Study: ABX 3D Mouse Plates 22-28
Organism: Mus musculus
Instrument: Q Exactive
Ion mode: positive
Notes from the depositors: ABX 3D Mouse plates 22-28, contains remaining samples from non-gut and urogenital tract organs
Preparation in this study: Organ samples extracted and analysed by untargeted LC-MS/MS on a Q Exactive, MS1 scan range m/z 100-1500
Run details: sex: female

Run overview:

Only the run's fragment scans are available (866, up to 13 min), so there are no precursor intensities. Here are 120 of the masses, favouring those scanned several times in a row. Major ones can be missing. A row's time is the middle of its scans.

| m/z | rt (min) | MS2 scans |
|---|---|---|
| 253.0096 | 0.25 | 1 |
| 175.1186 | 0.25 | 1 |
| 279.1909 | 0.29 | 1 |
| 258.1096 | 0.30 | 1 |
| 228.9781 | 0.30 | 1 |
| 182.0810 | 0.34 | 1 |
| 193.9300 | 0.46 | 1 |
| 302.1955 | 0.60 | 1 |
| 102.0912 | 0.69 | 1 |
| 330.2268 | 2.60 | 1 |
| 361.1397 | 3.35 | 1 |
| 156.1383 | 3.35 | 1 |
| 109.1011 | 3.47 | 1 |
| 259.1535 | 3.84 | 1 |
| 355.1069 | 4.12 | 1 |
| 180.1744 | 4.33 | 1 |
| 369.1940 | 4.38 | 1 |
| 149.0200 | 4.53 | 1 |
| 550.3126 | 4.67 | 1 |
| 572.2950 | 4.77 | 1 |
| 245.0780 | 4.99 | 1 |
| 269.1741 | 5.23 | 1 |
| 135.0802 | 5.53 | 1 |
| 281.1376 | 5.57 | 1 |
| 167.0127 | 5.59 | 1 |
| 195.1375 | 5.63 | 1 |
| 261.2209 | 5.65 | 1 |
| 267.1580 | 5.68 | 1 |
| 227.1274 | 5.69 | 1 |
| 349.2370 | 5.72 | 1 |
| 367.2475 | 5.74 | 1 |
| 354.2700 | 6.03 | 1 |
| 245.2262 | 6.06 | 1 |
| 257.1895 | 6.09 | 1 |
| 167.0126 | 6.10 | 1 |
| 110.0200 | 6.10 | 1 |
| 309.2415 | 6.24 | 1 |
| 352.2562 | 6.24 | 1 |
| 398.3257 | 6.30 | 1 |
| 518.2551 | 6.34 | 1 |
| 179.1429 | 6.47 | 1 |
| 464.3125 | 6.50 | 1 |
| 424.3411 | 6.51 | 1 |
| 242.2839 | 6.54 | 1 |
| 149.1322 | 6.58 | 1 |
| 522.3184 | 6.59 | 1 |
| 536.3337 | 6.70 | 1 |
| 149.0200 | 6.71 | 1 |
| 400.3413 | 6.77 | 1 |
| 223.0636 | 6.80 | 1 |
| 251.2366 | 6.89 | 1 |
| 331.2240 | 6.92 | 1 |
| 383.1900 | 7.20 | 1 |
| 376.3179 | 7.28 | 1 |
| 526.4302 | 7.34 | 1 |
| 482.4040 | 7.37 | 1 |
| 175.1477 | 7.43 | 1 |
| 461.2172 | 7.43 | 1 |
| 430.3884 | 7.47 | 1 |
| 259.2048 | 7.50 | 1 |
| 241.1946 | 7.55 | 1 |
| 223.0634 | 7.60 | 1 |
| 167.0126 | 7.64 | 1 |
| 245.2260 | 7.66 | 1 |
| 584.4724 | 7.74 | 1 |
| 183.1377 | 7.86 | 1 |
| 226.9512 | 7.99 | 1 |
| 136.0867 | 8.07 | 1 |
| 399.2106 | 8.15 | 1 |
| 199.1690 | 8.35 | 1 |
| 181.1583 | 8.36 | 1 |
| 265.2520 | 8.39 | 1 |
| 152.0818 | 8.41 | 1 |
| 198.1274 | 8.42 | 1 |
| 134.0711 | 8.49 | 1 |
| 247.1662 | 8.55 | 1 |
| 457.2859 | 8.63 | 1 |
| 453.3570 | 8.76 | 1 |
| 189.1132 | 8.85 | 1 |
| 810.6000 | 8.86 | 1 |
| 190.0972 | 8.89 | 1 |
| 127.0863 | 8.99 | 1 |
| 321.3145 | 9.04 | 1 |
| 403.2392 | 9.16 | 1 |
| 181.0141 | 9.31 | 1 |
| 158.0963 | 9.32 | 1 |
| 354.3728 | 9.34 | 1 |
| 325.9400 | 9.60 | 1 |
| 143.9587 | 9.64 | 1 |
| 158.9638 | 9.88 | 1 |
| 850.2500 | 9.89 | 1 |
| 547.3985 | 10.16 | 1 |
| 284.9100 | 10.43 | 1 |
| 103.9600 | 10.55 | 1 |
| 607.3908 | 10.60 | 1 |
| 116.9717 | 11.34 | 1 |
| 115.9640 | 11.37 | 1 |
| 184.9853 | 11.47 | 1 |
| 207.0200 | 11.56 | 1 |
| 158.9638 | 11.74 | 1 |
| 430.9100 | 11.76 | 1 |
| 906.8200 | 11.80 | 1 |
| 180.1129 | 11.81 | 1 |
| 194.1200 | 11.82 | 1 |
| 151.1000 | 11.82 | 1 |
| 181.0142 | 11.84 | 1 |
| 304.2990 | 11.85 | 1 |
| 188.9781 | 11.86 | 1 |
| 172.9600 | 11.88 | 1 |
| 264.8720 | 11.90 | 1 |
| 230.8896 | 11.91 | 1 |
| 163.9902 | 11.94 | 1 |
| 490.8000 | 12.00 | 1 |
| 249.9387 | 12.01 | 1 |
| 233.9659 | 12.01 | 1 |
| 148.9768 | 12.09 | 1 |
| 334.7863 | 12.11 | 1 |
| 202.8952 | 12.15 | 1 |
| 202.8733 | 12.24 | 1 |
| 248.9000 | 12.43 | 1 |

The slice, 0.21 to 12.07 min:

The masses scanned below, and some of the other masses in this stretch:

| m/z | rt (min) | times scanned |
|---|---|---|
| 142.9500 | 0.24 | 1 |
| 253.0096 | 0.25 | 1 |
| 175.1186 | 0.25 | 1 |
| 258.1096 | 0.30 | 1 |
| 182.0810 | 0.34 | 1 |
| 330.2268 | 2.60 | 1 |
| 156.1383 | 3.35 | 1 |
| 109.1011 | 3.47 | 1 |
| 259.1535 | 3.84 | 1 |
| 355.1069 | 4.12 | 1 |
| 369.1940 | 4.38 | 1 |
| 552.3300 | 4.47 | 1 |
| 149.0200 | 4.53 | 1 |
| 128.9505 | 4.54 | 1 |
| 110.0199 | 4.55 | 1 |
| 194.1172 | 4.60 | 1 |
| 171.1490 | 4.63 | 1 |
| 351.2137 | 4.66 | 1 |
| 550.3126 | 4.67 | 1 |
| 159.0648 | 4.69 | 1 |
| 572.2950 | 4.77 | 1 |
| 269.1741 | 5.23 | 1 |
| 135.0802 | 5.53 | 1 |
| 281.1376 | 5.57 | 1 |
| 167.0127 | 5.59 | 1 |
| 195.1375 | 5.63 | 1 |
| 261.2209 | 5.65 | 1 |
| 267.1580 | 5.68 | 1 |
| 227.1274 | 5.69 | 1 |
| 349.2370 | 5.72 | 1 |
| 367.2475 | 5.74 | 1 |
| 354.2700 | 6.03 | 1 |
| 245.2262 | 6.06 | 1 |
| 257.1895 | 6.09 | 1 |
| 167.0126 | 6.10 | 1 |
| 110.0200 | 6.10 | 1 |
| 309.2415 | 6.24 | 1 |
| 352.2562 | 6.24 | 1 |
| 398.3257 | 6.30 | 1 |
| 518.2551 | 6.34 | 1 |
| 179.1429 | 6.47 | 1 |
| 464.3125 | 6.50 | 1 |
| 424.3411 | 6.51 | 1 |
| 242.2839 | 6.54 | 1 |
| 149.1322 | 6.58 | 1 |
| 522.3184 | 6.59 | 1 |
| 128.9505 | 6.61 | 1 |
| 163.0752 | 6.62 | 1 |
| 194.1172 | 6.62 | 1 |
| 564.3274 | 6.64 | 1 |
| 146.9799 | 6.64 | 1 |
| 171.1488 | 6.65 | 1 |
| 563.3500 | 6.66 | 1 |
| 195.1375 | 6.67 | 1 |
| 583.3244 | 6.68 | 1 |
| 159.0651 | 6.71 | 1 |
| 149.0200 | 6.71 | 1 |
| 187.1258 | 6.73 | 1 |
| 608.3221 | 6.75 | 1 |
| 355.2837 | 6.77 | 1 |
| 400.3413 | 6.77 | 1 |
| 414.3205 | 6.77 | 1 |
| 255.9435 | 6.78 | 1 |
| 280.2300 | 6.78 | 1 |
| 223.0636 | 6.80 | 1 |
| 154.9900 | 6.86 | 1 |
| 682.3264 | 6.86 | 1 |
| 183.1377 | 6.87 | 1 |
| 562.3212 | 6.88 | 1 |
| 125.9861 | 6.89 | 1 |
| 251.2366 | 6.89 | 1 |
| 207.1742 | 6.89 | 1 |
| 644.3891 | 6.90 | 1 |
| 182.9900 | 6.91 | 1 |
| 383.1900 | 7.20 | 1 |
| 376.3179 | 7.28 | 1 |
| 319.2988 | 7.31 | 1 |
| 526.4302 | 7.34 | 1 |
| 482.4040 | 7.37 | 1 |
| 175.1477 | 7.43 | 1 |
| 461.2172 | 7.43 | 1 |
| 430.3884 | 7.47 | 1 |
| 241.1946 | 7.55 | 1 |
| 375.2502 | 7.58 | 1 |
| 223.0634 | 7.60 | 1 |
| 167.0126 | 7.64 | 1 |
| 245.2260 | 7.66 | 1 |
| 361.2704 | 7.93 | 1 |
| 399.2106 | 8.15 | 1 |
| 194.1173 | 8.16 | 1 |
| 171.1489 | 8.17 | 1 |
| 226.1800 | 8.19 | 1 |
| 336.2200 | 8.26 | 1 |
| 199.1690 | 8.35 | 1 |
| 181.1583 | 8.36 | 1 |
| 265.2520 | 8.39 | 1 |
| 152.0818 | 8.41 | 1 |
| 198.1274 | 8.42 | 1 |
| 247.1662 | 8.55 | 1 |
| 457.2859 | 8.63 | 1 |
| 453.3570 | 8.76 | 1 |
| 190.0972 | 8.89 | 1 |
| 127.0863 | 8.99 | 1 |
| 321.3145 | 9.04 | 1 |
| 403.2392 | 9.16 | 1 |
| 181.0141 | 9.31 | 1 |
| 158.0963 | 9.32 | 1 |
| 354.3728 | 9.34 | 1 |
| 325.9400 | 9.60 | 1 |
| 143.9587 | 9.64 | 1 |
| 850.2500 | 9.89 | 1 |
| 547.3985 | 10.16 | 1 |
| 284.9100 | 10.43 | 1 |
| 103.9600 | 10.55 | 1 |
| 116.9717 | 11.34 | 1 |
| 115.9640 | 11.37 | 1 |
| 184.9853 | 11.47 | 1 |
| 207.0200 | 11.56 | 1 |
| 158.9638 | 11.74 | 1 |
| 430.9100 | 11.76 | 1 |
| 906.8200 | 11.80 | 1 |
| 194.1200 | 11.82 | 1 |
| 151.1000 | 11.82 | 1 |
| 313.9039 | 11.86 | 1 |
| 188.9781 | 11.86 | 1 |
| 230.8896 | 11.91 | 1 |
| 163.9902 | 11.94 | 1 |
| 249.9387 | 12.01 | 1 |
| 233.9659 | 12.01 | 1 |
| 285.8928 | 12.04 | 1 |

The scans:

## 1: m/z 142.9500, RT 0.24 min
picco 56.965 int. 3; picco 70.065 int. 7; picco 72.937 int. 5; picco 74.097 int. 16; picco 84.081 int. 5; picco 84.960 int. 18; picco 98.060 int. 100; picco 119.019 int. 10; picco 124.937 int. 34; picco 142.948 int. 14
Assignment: Formula: undetermined. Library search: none.

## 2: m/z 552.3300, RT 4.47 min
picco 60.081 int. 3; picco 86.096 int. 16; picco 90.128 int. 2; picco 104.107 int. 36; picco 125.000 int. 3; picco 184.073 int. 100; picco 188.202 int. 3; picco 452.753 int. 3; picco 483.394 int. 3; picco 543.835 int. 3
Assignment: A weak lead: LPC 18:2;O2, C26H50NO9P, [M+H]+. Confidence 0.91.
Fragment ions:
- 86.096: C5H12N+
- 104.107: C5H14NO+
- 184.073: C5H15NO4P+

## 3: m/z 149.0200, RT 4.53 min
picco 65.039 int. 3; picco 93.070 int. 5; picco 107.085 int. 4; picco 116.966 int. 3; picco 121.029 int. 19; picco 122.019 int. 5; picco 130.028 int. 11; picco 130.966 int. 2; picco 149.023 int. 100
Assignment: Small ions: 65.039 C5H5+. Formula: undetermined. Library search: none.

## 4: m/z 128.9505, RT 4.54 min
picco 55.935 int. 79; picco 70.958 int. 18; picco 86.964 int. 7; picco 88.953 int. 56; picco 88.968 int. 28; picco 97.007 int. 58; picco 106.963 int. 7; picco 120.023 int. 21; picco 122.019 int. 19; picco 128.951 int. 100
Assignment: Likely inorganic or metal-containing ion. Confidence 0.80.

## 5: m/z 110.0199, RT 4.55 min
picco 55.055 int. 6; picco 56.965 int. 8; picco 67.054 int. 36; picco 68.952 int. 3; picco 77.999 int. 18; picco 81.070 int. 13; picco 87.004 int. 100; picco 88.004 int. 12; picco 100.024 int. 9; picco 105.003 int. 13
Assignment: Likely inorganic or metal-containing ion. A better scan would help confirm this. Confidence 0.89.

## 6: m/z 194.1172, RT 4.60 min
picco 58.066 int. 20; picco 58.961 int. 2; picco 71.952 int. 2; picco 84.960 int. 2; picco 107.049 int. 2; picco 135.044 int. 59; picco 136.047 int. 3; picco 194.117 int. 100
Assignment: Tentatively (4-carboxyphenyl)methyl-trimethylazanium, C[N+](C)(C)Cc1ccc(C(=O)O)cc1 (C11H16NO2, [M]+). Confidence 0.58.
Candidates for C11H16NO2 [M]+, with the chance of each:
- 0.58 (4-carboxyphenyl)methyl-trimethylazanium, C[N+](C)(C)Cc1ccc(C(=O)O)cc1
- 0.06 (3-carboxyphenyl)methyl-trimethylazanium, C[N+](C)(C)Cc1cccc(C(=O)O)c1
- 0.36 other
Fragment ions:
- 58.066: C3H8N+
- 135.044: C8H7O2+ (C3H9N lost)
- 194.117: precursor

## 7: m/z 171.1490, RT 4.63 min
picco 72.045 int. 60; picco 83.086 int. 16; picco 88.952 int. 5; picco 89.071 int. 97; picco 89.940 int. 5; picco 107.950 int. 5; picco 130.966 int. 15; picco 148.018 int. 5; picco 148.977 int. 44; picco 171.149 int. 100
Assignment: Likely formula C9H18N2O ([M+H]+, ion C9H19N2O+). Confidence 0.88.
Candidates for C9H18N2O [M+H]+, with the chance of each:
- 0.49 3-Cyclohexyl-1,1-dimethylurea, CN(C)C(=O)NC1CCCCC1
- 0.51 other
Fragment ions:
- 72.045: C3H6NO+ (C6H13N lost)
- 83.086: C6H11+ (C3H8N2O lost)
- 89.071: C3H9N2O+ (C6H10 lost)
- 171.149: precursor

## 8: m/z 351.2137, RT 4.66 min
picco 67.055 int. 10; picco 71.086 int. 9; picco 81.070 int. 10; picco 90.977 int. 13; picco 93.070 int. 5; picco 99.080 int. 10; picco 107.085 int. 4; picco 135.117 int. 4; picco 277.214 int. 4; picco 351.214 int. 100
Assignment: Ion formula probably C18H32NaO5+. A better scan would help confirm this. Confidence 0.71.
Fragment ions:
- 67.055: C5H7+
- 71.086: C5H11+
- 81.070: C6H9+
- 93.070: C7H9+
- 99.080: C6H11O+
- 107.085: C8H11+
- 135.117: C10H15+
- 277.214: C16H30NaO2+ (C2H2O3 lost)
- 351.214: precursor

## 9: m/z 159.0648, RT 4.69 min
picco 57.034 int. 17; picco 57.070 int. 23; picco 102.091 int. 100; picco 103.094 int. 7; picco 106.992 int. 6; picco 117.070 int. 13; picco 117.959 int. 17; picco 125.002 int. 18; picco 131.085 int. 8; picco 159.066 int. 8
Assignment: Ion formula probably C7H11O4+. A better scan would help confirm this.

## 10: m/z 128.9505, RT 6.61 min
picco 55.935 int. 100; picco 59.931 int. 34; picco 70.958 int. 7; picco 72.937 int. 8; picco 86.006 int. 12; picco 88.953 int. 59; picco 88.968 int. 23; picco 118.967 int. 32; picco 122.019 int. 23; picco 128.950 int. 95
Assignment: Likely inorganic or metal-containing ion. Confidence 0.80.

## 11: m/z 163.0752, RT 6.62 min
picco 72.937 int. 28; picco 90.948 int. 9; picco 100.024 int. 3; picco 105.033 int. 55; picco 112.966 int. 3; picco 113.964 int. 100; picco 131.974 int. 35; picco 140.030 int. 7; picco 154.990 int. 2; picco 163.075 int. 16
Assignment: Ion formula C10H11O2+; adduct and structure open. Some main peaks are unassigned, so the spectrum may be mixed.

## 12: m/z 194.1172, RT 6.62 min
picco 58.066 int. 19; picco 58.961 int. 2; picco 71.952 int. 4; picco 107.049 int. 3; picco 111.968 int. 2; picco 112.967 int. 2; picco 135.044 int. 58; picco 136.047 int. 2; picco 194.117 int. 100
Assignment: Tentatively (4-carboxyphenyl)methyl-trimethylazanium, C[N+](C)(C)Cc1ccc(C(=O)O)cc1 (C11H16NO2, [M]+). Confidence 0.57.
Candidates for C11H16NO2 [M]+, with the chance of each:
- 0.57 (4-carboxyphenyl)methyl-trimethylazanium, C[N+](C)(C)Cc1ccc(C(=O)O)cc1
- 0.06 (3-carboxyphenyl)methyl-trimethylazanium, C[N+](C)(C)Cc1cccc(C(=O)O)c1
- 0.37 other
Fragment ions:
- 58.066: C3H8N+
- 107.049: C7H7O+ (C4H9NO lost)
- 135.044: C8H7O2+ (C3H9N lost)
- 194.117: precursor

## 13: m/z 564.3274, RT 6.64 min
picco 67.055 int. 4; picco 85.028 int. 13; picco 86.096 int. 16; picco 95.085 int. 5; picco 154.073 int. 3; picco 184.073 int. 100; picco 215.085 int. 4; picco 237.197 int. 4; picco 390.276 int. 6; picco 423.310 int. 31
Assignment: Ion formula probably C27H51NO9P+. Confidence 0.59.
Fragment ions:
- 67.055: C5H7+
- 85.028: C4H5O2+
- 86.096: C5H12N+
- 95.085: C7H11+
- 184.073: C5H15NO4P+
- 390.276: C20H41NO4P+
- 423.310: C25H43O5+

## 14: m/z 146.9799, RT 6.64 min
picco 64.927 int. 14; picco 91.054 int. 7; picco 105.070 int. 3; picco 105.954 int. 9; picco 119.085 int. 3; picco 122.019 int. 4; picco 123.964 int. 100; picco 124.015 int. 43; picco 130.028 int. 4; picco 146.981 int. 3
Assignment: Likely inorganic or metal-containing ion. A better scan would help confirm this. Confidence 0.78.

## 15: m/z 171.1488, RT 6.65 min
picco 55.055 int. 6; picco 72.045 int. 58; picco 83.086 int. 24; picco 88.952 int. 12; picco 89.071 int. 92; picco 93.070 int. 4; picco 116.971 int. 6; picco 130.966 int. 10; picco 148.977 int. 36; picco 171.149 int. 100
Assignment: Tentatively 3-Cyclohexyl-1,1-dimethylurea, CN(C)C(=O)NC1CCCCC1 (C9H18N2O, [M+H]+). Confidence 0.57.
Candidates for C9H18N2O [M+H]+, with the chance of each:
- 0.57 3-Cyclohexyl-1,1-dimethylurea, CN(C)C(=O)NC1CCCCC1
- 0.43 other
Fragment ions:
- 55.055: C4H7+
- 72.045: C3H6NO+ (C6H13N lost)
- 83.086: C6H11+ (C3H8N2O lost)
- 89.071: C3H9N2O+ (C6H10 lost)
- 93.070: C7H9+
- 171.149: precursor

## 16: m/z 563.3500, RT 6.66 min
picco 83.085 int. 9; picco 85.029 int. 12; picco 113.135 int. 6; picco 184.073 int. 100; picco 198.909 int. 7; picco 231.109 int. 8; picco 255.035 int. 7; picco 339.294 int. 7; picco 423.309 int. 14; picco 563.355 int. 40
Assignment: Small ions: 85.029 C4H5O2+, 83.085 C6H11+. Tentative formulas, best first: C31H51N2O5S+, score 0.15. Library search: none.

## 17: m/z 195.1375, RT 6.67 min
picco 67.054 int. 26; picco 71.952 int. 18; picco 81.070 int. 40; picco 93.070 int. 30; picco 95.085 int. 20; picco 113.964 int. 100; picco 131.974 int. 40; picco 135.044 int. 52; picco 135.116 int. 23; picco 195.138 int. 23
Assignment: Ion formula C12H19O2+; adduct and structure open.

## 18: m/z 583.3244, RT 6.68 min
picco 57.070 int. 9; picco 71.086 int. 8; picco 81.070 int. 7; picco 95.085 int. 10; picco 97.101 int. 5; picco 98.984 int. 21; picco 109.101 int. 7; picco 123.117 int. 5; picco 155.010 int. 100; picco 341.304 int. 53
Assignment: Probably LPI 18:0, C27H53O12P, as [M+H-H2O]+. Confidence 0.82.
Fragment ions:
- 57.070: C4H9+
- 71.086: C5H11+
- 81.070: C6H9+
- 95.085: C7H11+
- 97.101: C7H13+
- 98.984: H4O4P+
- 109.101: C8H13+
- 123.117: C9H15+
- 155.010: C3H8O5P+
- 341.304: C21H41O3+

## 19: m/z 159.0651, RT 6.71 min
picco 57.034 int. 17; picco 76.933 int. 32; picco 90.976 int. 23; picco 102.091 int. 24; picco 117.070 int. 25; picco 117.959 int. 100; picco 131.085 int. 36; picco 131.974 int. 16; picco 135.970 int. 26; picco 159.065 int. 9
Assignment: Ion formula probably C7H11O4+. A better scan would help confirm this. Some main peaks are unassigned, so the spectrum may be mixed.

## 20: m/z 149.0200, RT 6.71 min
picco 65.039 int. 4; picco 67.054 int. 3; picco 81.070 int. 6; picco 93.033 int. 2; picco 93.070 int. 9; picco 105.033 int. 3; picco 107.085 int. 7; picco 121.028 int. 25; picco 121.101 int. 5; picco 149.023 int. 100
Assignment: Small ions: 93.033 C6H5O+, 65.039 C5H5+. Formula: undetermined. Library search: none.

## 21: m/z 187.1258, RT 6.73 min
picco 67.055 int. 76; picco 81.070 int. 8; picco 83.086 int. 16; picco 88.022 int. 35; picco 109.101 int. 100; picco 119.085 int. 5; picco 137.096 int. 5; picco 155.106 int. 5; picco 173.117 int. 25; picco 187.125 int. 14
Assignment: Likely formula C9H18N2S ([M+H]+, ion C9H19N2S+). Confidence 0.71.
Candidates for C9H18N2S [M+H]+, with the chance of each:
- 0.38 3-cyclohexyl-1,1-dimethylthiourea, CN(C)C(=S)NC1CCCCC1
- 0.62 other
Fragment ions:
- 67.055: C5H7+
- 81.070: C6H9+
- 83.086: C6H11+
- 88.022: C3H6NS+ (C6H13N lost)
- 109.101: C8H13+ (CH6N2S lost)
- 187.125: precursor

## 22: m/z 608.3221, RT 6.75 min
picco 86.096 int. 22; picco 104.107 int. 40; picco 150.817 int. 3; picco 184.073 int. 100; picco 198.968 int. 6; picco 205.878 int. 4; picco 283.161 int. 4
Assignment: Small ions: 104.107 C5H14NO+, 86.096 C5H12N+. Possible markers: 104.107 (choline). Formula: undetermined. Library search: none.

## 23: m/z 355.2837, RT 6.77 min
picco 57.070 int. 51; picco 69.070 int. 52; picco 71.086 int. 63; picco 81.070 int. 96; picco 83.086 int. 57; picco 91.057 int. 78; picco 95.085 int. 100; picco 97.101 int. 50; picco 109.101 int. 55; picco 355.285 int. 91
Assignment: Likely formula C21H38O4 ([M+H]+, ion C21H39O4+). Confidence 0.92.
Fragment ions:
- 57.070: C4H9+
- 69.070: C5H9+
- 71.086: C5H11+
- 81.070: C6H9+
- 83.086: C6H11+
- 95.085: C7H11+
- 97.101: C7H13+
- 109.101: C8H13+
- 355.285: precursor

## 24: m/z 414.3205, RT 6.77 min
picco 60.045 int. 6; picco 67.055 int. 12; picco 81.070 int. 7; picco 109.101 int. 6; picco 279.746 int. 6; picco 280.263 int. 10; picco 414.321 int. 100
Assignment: Ion formula probably C23H44NO5+. Confidence 0.86.
Fragment ions:
- 60.045: C2H6NO+
- 67.055: C5H7+
- 81.070: C6H9+
- 109.101: C8H13+
- 280.263: C18H34NO+
- 414.321: precursor

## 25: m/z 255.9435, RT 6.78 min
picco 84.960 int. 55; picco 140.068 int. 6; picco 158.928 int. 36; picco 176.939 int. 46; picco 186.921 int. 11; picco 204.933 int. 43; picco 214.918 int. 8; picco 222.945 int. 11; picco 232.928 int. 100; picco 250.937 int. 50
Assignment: Likely inorganic or metal-containing ion. Confidence 0.80.

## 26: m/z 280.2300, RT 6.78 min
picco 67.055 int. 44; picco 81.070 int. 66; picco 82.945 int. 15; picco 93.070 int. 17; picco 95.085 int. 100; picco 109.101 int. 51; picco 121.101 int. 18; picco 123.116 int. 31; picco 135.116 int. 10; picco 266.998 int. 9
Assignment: Small ions: 67.055 C5H7+. Formula: undetermined. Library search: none.

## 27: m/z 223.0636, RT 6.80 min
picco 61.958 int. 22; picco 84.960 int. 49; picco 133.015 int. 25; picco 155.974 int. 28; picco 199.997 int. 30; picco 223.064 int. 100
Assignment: Likely inorganic or metal-containing ion. A better scan would help confirm this. Confidence 0.78.

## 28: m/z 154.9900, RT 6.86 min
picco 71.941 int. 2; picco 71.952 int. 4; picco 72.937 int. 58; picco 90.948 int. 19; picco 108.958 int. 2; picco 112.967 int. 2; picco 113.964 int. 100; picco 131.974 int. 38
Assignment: Likely inorganic or metal-containing ion. Confidence 0.80.

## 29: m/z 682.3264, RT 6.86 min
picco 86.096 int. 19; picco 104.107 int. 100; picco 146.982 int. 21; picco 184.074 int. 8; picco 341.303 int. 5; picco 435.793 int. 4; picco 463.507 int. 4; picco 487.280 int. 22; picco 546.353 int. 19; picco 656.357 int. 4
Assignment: Small ions: 104.107 C5H14NO+, 86.096 C5H12N+. Possible markers: 104.107 (choline). Formula: undetermined. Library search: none.

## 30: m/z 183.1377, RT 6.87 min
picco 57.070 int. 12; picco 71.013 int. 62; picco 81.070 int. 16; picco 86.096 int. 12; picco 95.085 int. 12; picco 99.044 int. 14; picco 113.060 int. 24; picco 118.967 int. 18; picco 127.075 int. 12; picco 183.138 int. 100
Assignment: Mass differences fit C4H8 to 127.075. Small ions: 127.075 C7H11O2+, 113.060 C6H9O2+, 99.044 C5H7O2+, 95.085 C7H11+, 81.070 C6H9+, 71.013 C3H3O2+, 57.070 C4H9+. Formula: undetermined. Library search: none.

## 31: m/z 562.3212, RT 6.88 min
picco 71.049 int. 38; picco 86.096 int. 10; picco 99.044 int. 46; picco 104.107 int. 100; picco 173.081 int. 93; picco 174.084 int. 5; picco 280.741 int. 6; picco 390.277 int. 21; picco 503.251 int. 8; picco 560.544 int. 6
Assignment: Tentative formulas, best first: C27H48NO11+, score 0.68. Assuming C27H48NO11+: peaks explained: 173.081 C8H13O4+, 99.044 C5H7O2+, 71.049 C4H7O+. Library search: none.

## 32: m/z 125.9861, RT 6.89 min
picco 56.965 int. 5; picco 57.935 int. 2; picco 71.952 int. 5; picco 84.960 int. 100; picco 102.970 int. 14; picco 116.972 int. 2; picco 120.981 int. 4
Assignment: Likely calcium adduct ion: CaC3H4NO2+. Confidence 0.65.

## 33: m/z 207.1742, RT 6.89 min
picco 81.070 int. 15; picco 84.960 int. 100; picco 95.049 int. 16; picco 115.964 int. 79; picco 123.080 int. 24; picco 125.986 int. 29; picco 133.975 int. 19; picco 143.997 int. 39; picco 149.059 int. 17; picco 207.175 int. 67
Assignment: Ion formula C14H23O+; adduct and structure open. A better scan would help confirm this. Some main peaks are unassigned, so the spectrum may be mixed.

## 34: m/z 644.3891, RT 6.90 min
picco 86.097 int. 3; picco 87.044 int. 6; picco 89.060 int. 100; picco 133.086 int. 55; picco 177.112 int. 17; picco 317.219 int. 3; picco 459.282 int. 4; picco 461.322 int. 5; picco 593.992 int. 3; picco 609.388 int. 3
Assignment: Ion formula C31H60NNaO9P+; adduct and structure open. Confidence 0.94. Class: Glycerophospholipids. A better scan would help confirm this.
Fragment ions:
- 87.044: C4H7O2+
- 461.322: C26H46NaO5+

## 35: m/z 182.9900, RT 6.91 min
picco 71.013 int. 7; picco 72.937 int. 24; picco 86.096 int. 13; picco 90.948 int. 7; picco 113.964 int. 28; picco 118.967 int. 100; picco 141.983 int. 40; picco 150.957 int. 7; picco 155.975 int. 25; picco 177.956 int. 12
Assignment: Likely inorganic or metal-containing ion. Confidence 0.80.

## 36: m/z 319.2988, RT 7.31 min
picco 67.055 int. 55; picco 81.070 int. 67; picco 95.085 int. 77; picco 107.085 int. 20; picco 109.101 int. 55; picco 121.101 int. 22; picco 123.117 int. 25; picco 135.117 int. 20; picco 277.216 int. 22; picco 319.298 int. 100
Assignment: Likely formula C22H40O2 ([M+H-H2O]+, ion C22H39O+). Confidence 0.83. Class: Fatty Acyls.
Fragment ions:
- 67.055: C5H7+
- 81.070: C6H9+
- 95.085: C7H11+
- 107.085: C8H11+
- 109.101: C8H13+
- 121.101: C9H13+
- 123.117: C9H15+
- 135.117: C10H15+
- 319.298: precursor

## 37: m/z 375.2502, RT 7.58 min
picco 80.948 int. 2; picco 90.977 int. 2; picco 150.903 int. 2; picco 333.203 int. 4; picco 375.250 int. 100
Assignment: Likely formula C21H36O4 ([M+Na]+, ion C21H36NaO4+).

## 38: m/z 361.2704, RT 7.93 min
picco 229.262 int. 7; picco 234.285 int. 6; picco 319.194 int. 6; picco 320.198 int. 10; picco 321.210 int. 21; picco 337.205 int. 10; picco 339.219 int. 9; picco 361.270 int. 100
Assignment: Ion formula C21H38NaO3+; adduct and structure open. This ion alone may not settle the call.

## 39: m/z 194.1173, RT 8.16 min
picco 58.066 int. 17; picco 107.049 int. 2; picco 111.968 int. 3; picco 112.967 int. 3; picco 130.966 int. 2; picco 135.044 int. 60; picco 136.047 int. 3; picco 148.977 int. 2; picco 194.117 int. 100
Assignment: Tentatively (4-carboxyphenyl)methyl-trimethylazanium, C[N+](C)(C)Cc1ccc(C(=O)O)cc1 (C11H16NO2, [M]+). Confidence 0.58.
Candidates for C11H16NO2 [M]+, with the chance of each:
- 0.58 (4-carboxyphenyl)methyl-trimethylazanium, C[N+](C)(C)Cc1ccc(C(=O)O)cc1
- 0.06 (3-carboxyphenyl)methyl-trimethylazanium, C[N+](C)(C)Cc1cccc(C(=O)O)c1
- 0.36 other
Fragment ions:
- 58.066: C3H8N+
- 107.049: C7H7O+ (C4H9NO lost)
- 135.044: C8H7O2+ (C3H9N lost)
- 194.117: precursor

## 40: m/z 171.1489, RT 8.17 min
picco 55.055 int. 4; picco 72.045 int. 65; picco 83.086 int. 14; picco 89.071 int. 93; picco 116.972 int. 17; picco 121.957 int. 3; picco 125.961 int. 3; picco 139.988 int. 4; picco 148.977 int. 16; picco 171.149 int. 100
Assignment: Tentatively 3-Cyclohexyl-1,1-dimethylurea, CN(C)C(=O)NC1CCCCC1 (C9H18N2O, [M+H]+). Confidence 0.58.
Candidates for C9H18N2O [M+H]+, with the chance of each:
- 0.58 3-Cyclohexyl-1,1-dimethylurea, CN(C)C(=O)NC1CCCCC1
- 0.42 other
Fragment ions:
- 55.055: C4H7+
- 72.045: C3H6NO+ (C6H13N lost)
- 83.086: C6H11+ (C3H8N2O lost)
- 89.071: C3H9N2O+ (C6H10 lost)
- 171.149: precursor

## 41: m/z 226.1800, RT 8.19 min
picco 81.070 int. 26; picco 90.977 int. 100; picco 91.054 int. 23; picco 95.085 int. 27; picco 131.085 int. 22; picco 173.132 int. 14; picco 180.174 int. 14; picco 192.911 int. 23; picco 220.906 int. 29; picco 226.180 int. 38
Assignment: Ion formula C13H24NO2+; adduct and structure open. A better scan would help confirm this.

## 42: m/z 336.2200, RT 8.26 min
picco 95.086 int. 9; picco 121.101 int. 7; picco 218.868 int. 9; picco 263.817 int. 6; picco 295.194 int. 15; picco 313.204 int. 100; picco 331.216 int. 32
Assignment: Small ions: 121.101 C9H13+, 95.086 C7H11+. Formula: undetermined. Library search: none.

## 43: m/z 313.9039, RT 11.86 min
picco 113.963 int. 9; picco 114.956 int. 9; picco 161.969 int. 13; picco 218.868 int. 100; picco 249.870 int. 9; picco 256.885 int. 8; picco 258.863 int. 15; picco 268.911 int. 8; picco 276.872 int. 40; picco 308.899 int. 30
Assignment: Likely inorganic or metal-containing ion. Confidence 0.80.

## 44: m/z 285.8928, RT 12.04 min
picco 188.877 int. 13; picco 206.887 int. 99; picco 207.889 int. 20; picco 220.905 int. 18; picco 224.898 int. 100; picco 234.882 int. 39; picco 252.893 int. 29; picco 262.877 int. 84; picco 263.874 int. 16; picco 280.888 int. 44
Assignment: Likely inorganic or metal-containing ion. Confidence 0.80.

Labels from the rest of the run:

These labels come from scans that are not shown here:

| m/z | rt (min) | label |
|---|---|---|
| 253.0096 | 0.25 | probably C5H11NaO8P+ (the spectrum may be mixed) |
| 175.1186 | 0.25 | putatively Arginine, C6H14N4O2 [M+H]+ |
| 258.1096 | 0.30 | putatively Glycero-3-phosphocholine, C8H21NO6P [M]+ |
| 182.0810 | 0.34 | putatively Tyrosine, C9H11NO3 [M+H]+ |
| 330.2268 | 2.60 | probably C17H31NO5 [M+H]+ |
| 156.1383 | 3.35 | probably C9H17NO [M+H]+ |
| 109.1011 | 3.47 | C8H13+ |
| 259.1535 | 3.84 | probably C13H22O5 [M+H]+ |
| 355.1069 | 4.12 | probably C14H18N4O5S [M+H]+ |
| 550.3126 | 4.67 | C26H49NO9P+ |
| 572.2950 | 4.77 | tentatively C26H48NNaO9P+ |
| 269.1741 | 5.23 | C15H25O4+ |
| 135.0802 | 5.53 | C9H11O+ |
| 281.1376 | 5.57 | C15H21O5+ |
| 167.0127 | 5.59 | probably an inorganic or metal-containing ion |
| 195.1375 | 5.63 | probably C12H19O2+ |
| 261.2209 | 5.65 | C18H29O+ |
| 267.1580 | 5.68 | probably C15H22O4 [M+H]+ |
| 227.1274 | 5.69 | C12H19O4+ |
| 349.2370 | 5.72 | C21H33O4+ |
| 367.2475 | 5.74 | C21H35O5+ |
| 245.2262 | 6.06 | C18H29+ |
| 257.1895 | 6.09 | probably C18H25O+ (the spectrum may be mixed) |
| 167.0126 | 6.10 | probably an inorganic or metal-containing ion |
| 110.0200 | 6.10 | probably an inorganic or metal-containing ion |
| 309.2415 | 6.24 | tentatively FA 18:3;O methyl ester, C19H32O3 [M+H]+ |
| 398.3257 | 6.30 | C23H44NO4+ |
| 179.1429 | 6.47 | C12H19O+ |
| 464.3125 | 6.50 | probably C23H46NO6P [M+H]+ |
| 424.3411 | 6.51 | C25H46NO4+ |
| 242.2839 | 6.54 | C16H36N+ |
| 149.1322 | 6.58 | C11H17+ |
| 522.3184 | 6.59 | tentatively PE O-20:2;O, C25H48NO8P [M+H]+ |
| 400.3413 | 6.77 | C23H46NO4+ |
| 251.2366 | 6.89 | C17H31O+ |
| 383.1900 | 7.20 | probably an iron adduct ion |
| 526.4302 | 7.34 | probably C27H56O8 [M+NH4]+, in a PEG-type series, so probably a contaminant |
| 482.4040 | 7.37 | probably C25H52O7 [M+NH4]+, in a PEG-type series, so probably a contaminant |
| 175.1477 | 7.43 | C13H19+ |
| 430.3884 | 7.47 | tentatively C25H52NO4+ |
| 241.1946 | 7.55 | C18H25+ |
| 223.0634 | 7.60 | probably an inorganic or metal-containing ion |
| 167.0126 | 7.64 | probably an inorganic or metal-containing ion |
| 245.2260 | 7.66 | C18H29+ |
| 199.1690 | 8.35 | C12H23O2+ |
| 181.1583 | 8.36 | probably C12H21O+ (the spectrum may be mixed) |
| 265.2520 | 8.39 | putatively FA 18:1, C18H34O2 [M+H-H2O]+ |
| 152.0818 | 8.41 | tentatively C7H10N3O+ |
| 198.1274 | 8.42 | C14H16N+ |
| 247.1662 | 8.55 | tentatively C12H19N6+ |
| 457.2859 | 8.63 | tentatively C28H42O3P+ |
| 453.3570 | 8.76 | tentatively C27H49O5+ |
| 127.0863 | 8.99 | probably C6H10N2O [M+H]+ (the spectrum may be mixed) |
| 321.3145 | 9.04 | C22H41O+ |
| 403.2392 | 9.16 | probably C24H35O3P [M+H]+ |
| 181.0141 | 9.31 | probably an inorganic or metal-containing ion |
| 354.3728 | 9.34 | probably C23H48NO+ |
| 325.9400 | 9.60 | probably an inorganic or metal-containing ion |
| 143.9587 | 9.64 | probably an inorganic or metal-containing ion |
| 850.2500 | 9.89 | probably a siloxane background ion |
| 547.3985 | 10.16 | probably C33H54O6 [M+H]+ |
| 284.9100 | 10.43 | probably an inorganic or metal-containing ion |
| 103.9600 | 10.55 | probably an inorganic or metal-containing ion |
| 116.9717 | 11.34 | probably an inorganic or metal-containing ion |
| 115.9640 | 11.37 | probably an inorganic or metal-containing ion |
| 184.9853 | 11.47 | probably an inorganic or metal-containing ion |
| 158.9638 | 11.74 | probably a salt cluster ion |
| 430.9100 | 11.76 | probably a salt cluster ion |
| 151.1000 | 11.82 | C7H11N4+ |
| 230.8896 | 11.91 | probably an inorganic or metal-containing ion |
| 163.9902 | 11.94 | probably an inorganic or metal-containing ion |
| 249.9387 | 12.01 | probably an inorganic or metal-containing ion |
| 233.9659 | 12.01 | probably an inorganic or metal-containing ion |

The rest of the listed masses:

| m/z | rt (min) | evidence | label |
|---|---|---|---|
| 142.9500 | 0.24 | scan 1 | unassigned |
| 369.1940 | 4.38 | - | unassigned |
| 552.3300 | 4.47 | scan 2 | tentatively LPC 18:2;O2, C26H50NO9P [M+H]+ |
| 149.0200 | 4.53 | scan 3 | unassigned |
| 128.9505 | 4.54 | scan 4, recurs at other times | probably an inorganic or metal-containing ion (perhaps background, or a peak's tail) |
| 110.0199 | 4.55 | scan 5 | probably an inorganic or metal-containing ion |
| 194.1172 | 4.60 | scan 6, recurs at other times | tentatively (4-carboxyphenyl)methyl-trimethylazanium, C11H16NO2 [M]+, usually a lab contaminant (perhaps background, or a peak's tail) |
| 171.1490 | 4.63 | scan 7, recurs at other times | probably C9H18N2O [M+H]+ (perhaps background, or a peak's tail) |
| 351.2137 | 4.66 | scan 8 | tentatively C18H32NaO5+ |
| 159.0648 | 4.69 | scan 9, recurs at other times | tentatively C7H11O4+ (perhaps background, or a peak's tail) |
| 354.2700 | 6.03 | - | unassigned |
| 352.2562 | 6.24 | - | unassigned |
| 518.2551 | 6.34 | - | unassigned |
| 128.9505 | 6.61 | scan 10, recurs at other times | probably an inorganic or metal-containing ion (perhaps background, or a peak's tail) |
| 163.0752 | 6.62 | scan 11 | probably C10H11O2+ (the spectrum may be mixed) |
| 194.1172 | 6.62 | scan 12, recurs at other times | tentatively (4-carboxyphenyl)methyl-trimethylazanium, C11H16NO2 [M]+, usually a lab contaminant (perhaps background, or a peak's tail) |
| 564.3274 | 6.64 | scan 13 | tentatively C27H51NO9P+ |
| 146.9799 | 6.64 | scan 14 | probably an inorganic or metal-containing ion |
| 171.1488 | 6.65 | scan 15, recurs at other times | tentatively 3-Cyclohexyl-1,1-dimethylurea, C9H18N2O [M+H]+ (perhaps background, or a peak's tail) |
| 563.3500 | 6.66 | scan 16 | unassigned |
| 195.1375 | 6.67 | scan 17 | probably C12H19O2+ |
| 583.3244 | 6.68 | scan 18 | likely LPI 18:0, C27H53O12P [M+H-H2O]+ |
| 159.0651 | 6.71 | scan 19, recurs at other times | tentatively C7H11O4+ (the spectrum may be mixed) (perhaps background, or a peak's tail) |
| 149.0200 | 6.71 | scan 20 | unassigned |
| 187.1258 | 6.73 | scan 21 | probably C9H18N2S [M+H]+ |
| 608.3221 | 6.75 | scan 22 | unassigned |
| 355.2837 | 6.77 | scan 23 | probably C21H38O4 [M+H]+ |
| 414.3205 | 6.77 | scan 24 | tentatively C23H44NO5+ |
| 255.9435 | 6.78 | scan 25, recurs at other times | probably an inorganic or metal-containing ion (perhaps background, or a peak's tail) |
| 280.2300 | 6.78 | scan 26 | unassigned |
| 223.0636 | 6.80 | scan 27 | probably an inorganic or metal-containing ion |
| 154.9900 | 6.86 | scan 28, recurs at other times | probably an inorganic or metal-containing ion (perhaps background, or a peak's tail) |
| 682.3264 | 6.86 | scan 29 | unassigned |
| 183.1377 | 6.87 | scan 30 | unassigned |
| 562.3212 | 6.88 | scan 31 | unassigned |
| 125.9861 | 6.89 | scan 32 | probably a calcium adduct ion |
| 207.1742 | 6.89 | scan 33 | probably C14H23O+ (the spectrum may be mixed) |
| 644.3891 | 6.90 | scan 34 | probably C31H60NNaO9P+ |
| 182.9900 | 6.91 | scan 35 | probably an inorganic or metal-containing ion |
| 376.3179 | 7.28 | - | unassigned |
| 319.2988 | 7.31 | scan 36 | probably C22H40O2 [M+H-H2O]+ |
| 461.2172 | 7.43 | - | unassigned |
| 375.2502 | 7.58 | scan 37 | probably C21H36O4 [M+Na]+ |
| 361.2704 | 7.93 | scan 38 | probably C21H38NaO3+ |
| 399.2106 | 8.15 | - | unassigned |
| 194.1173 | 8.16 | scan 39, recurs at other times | tentatively (4-carboxyphenyl)methyl-trimethylazanium, C11H16NO2 [M]+, usually a lab contaminant (perhaps background, or a peak's tail) |
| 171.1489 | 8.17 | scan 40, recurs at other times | tentatively 3-Cyclohexyl-1,1-dimethylurea, C9H18N2O [M+H]+ (perhaps background, or a peak's tail) |
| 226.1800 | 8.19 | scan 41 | probably C13H24NO2+ |
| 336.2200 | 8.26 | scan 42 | unassigned |
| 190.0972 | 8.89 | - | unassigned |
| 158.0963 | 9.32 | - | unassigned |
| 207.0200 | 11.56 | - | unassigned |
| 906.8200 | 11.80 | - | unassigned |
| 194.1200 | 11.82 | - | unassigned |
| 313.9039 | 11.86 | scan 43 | probably an inorganic or metal-containing ion |
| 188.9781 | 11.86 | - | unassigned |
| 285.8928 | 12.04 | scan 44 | probably an inorganic or metal-containing ion |